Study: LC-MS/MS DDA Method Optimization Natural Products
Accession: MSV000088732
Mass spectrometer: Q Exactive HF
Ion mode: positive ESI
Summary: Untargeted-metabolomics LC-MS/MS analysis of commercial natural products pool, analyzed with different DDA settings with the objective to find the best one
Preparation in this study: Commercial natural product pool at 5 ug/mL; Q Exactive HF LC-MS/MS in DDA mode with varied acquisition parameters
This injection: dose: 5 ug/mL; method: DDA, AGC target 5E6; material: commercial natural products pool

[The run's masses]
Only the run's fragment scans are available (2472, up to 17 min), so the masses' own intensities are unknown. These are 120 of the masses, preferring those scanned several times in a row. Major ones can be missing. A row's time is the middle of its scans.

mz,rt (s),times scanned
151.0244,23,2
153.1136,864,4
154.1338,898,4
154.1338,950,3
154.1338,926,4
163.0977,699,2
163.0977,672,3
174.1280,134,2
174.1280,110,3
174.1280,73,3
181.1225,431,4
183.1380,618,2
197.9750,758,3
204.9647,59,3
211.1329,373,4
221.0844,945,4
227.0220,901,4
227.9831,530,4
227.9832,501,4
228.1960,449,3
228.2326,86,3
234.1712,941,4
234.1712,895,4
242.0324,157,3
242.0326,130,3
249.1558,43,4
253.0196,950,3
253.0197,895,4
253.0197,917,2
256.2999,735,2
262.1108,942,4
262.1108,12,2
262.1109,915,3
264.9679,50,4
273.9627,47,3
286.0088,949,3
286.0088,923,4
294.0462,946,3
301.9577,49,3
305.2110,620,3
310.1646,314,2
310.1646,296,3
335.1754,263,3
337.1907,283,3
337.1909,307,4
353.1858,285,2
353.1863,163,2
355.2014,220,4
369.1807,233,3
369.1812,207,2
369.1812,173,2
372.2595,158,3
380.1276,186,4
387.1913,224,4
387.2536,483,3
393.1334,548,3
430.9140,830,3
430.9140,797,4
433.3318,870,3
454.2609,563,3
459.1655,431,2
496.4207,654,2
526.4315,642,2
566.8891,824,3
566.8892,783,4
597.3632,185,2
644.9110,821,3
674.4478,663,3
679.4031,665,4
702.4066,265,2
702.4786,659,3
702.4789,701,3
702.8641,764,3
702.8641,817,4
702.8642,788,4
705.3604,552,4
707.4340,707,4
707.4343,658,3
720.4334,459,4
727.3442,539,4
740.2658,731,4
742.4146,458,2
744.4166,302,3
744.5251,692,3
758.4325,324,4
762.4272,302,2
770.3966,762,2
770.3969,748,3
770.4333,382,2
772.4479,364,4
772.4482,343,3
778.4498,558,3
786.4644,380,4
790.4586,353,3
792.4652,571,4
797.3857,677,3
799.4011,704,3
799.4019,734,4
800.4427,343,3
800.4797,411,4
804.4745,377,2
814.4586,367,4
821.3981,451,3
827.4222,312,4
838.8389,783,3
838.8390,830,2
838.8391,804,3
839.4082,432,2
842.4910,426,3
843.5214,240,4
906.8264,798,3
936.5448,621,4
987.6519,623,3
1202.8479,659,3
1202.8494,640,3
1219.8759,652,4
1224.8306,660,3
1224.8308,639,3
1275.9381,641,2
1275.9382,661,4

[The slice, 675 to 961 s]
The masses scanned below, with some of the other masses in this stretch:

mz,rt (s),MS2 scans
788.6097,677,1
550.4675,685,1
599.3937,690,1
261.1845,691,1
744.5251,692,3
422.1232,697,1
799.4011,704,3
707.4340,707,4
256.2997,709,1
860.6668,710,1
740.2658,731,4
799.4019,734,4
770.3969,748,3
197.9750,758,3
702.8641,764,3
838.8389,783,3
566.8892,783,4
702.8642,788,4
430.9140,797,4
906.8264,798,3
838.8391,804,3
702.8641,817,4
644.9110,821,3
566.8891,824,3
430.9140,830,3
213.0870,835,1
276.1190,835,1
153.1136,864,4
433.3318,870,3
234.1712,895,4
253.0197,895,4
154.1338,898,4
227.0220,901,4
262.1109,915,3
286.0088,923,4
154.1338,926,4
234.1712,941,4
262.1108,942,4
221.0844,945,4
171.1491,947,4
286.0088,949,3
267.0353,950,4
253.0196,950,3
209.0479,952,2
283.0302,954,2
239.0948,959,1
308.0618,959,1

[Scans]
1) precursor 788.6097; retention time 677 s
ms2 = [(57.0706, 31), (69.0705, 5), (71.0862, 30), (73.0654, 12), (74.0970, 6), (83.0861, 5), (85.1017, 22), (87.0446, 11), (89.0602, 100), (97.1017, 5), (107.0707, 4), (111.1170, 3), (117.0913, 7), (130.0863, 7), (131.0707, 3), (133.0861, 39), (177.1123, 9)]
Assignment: Ion C40H86NO13+, likely [M+NH4]+ of C40H82O13; structure open. Likely class: Organooxygen compounds.
Ranked candidates for C40H82O13 [M+NH4]+:
CCCCCCCCCCCCCCCCOCCOCCOCCOCCOCCOCCOCCOCCOCCOCCOCCOCCO, p=0.48
CCCCCCCCCCCCC(CC)COCCOCCOCCOCCOCCOCCOCCOCCOCCOCCOCCOCCO, p=0.03
other, p=0.49
Fragment ions:
57.0706 = C4H9+
69.0705 = C5H9+
71.0862 = C5H11+
73.0654 = C4H9O+
83.0861 = C6H11+
85.1017 = C6H13+
87.0446 = C4H7O2+
89.0602 = C4H9O2+
97.1017 = C7H13+
107.0707 = C4H11O3+
117.0913 = C6H13O2+
133.0861 = C6H13O3+
177.1123 = C8H17O4+

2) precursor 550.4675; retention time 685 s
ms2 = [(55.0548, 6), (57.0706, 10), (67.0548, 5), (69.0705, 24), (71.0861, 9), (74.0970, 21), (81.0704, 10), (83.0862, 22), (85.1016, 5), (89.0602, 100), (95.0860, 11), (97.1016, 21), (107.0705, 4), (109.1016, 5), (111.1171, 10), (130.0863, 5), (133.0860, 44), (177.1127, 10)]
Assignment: Ion formula C30H64NO7+; adduct and structure open.
Fragment ions:
55.0548 = C4H7+
57.0706 = C4H9+
67.0548 = C5H7+
69.0705 = C5H9+
71.0861 = C5H11+
81.0704 = C6H9+
83.0862 = C6H11+
85.1016 = C6H13+
95.0860 = C7H11+
97.1016 = C7H13+
107.0705 = C4H11O3+
109.1016 = C8H13+
111.1171 = C8H15+

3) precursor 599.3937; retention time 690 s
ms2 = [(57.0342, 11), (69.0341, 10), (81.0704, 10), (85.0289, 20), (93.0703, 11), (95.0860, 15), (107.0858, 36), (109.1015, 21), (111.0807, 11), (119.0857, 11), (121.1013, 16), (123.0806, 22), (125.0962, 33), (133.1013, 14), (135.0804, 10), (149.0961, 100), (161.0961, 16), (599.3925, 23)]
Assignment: Ion formula C36H55O7+; adduct and structure open.
Fragment ions:
57.0342 = C3H5O+
69.0341 = C4H5O+
81.0704 = C6H9+
85.0289 = C4H5O2+
93.0703 = C7H9+
95.0860 = C7H11+
107.0858 = C8H11+
109.1015 = C8H13+
111.0807 = C7H11O+
119.0857 = C9H11+
121.1013 = C9H13+
123.0806 = C8H11O+
125.0962 = C8H13O+
133.1013 = C10H13+
135.0804 = C9H11O+
149.0961 = C10H13O+
161.0961 = C11H13O+
599.3925 = precursor

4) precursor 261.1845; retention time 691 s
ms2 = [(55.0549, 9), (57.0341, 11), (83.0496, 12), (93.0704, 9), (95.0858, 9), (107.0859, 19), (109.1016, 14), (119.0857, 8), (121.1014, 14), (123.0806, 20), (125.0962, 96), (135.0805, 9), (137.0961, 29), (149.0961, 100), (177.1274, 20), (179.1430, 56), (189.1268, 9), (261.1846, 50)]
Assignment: Ion formula C17H25O2+; adduct and structure open.
Fragment ions:
55.0549 = C4H7+
57.0341 = C3H5O+
83.0496 = C5H7O+
93.0704 = C7H9+
95.0858 = C7H11+
107.0859 = C8H11+
109.1016 = C8H13+
119.0857 = C9H11+
121.1014 = C9H13+
123.0806 = C8H11O+
125.0962 = C8H13O+
135.0805 = C9H11O+
137.0961 = C9H13O+
149.0961 = C10H13O+
177.1274 = C12H17O+ (loss of C5H8O)
179.1430 = C12H19O+ (loss of C5H6O)
189.1268 = C13H17O+ (loss of C4H8O)
261.1846 = precursor

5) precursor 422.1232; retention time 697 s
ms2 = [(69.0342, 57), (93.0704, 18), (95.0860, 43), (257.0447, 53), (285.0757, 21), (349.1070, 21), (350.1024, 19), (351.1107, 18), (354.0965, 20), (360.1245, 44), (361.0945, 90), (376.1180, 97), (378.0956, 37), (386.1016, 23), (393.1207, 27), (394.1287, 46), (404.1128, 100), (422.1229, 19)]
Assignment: Tentative composition C23H20NO7+.
Fragment ions:
69.0342 = C4H5O+
93.0704 = C7H9+
95.0860 = C7H11+
257.0447 = C14H9O5+
285.0757 = C16H13O5+
349.1070 = C21H17O5+ (loss of C2H3NO2)
350.1024 = C20H16NO5+ (loss of C3H4O2)
351.1107 = C20H17NO5+•
354.0965 = C19H16NO6+ (loss of C4H4O)
360.1245 = C22H18NO4+ (loss of CH2O3)
361.0945 = C21H15NO5+•
376.1180 = C22H18NO5+ (loss of CH2O2)
386.1016 = C23H16NO5+ (loss of 2 H2O)
393.1207 = C22H19NO6+•
394.1287 = C22H20NO6+ (loss of CO)
404.1128 = C23H18NO6+ (loss of H2O)
422.1229 = precursor

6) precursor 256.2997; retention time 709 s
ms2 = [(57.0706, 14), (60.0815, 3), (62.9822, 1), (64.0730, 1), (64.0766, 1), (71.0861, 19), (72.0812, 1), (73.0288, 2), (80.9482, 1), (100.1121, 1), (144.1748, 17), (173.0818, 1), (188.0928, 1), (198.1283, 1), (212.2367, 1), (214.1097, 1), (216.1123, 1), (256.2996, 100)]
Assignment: Ion formula C17H38N+; adduct and structure open. Likely class: Organonitrogen compounds.
Fragment ions:
57.0706 = C4H9+
60.0815 = C3H10N+
71.0861 = C5H11+
72.0812 = C4H10N+
100.1121 = C6H14N+
144.1748 = C9H22N+
212.2367 = C14H30N+ (loss of C3H8)
256.2996 = precursor

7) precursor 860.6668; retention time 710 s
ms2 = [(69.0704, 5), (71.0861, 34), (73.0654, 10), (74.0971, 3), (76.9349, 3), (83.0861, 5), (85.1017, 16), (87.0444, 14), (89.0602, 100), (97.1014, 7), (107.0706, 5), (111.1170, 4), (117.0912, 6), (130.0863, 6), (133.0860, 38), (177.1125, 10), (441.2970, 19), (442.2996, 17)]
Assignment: Ion C44H94NO14+, likely [M+NH4]+ of C44H90O14; structure open.
Ranked candidates for C44H90O14 [M+NH4]+:
CCCCCCCCCCCCCCCCCCOCCOCCOCCOCCOCCOCCOCCOCCOCCOCCOCCOCCOCCO, p=0.51
other, p=0.49
Fragment ions:
69.0704 = C5H9+
71.0861 = C5H11+
73.0654 = C4H9O+
83.0861 = C6H11+
85.1017 = C6H13+
87.0444 = C4H7O2+
89.0602 = C4H9O2+
97.1014 = C7H13+
107.0706 = C4H11O3+
117.0912 = C6H13O2+
133.0860 = C6H13O3+
177.1125 = C8H17O4+

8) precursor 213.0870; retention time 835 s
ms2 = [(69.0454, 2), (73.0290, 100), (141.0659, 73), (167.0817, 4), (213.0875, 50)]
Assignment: Ion C9H13N2O4+, likely [M+H]+ of C9H12N2O4; structure open.
Ranked candidates for C9H12N2O4 [M+H]+:
3-[3-(2-carboxyethyl)imidazol-3-ium-1-yl]propanoic acid, O=C([O-])CC[n+]1ccn(CCC(=O)O)c1, p=0.15
other, p=0.85
Fragment ions:
73.0290 = C3H5O2+
141.0659 = C6H9N2O2+ (loss of C3H4O2)
167.0817 = C8H11N2O2+ (loss of CH2O2)
213.0875 = precursor

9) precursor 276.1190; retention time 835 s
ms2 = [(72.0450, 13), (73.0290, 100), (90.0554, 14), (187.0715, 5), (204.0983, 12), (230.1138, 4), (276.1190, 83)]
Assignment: Ion formula C10H18N3O6+; adduct and structure open.
Fragment ions:
72.0450 = C3H6NO+
73.0290 = C3H5O2+
90.0554 = C3H8NO2+
187.0715 = C7H11N2O4+ (loss of C3H7NO2)
204.0983 = C7H14N3O4+ (loss of C3H4O2)
230.1138 = C9H16N3O4+ (loss of CH2O2)
276.1190 = precursor

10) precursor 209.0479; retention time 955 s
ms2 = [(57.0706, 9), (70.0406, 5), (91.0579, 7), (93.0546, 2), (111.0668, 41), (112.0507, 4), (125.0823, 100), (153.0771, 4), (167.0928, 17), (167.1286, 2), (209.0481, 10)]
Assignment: Likely metal adduct ion. This scan alone may not settle the call.

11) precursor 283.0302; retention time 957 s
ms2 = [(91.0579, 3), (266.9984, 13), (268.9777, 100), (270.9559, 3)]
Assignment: Likely inorganic or metal-containing ion.

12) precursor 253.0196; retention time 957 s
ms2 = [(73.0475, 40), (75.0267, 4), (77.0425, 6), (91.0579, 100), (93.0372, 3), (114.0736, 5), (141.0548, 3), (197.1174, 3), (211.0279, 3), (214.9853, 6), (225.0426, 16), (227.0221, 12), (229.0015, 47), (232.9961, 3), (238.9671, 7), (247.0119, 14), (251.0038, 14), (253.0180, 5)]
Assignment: Probably not a sample metabolite as such: iron adduct ion, FeC7H17O4S+.

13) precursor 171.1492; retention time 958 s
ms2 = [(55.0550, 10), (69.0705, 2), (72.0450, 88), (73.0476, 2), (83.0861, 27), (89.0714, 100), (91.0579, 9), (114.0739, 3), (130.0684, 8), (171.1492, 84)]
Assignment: Ion C9H19N2O+, likely [M+H]+ of C9H18N2O; structure open.
Ranked candidates for C9H18N2O [M+H]+:
3-Cyclohexyl-1,1-dimethylurea, CN(C)C(=O)NC1CCCCC1, p=0.15
other, p=0.85
Fragment ions:
55.0550 = C4H7+
72.0450 = C3H6NO+ (loss of C6H13N)
83.0861 = C6H11+ (loss of C3H8N2O)
89.0714 = C3H9N2O+ (loss of C6H10)
171.1492 = precursor

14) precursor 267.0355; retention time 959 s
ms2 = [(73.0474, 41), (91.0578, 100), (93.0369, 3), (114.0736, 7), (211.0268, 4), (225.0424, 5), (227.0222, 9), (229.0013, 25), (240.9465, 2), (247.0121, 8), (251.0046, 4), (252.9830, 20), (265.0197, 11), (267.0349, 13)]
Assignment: Likely metal adduct ion. This scan alone may not settle the call.

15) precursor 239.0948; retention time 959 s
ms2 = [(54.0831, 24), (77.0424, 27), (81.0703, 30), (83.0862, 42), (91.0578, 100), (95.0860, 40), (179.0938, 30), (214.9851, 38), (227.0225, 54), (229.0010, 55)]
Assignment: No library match. No formula scored well. Neutral losses: C6H10O5 to 77.0424. Fragments with one fitting formula: 95.0860 C7H11+, 83.0862 C6H11+, 81.0703 C6H9+.

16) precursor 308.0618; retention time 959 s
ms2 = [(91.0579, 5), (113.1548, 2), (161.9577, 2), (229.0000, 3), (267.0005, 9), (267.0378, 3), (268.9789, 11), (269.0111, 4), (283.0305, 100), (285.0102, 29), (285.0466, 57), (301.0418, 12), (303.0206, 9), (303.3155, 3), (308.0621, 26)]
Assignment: Likely metal adduct ion.

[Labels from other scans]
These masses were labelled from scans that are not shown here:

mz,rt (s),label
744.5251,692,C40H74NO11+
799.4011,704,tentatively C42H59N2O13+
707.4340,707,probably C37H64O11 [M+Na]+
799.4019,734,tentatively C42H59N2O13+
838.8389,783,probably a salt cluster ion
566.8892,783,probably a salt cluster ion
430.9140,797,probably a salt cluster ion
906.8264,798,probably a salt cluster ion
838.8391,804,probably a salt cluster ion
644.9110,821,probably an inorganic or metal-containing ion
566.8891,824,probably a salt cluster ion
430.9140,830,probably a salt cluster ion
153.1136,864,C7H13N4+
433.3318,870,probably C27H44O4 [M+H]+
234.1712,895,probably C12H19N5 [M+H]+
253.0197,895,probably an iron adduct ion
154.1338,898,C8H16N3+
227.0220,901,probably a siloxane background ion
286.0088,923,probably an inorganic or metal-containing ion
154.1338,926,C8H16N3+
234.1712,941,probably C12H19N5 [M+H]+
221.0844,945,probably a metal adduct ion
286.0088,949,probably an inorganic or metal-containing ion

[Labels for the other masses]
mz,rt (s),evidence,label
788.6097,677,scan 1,"probably C40H82O13 [M+NH4]+, in a PEG-type series, so probably a contaminant"
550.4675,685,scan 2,C30H64NO7+
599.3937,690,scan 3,C36H55O7+
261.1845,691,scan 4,C17H25O2+
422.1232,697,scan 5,tentatively C23H20NO7+
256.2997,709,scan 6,C17H38N+
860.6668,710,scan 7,probably C44H90O14 [M+NH4]+
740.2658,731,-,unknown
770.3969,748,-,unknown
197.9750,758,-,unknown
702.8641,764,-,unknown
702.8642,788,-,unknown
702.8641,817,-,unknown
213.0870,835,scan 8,probably C9H12N2O4 [M+H]+
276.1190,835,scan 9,C10H18N3O6+
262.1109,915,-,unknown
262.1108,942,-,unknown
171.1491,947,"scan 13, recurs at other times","probably C9H18N2O [M+H]+ (perhaps background, or a peak's tail)"
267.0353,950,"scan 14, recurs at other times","probably a metal adduct ion (perhaps background, or a peak's tail)"
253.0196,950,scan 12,probably an iron adduct ion
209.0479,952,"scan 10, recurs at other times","probably a metal adduct ion (perhaps background, or a peak's tail)"
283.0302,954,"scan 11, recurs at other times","probably an inorganic or metal-containing ion (perhaps background, or a peak's tail)"
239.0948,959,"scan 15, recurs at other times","unknown (perhaps background, or a peak's tail)"
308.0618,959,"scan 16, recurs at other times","probably a metal adduct ion (perhaps background, or a peak's tail)"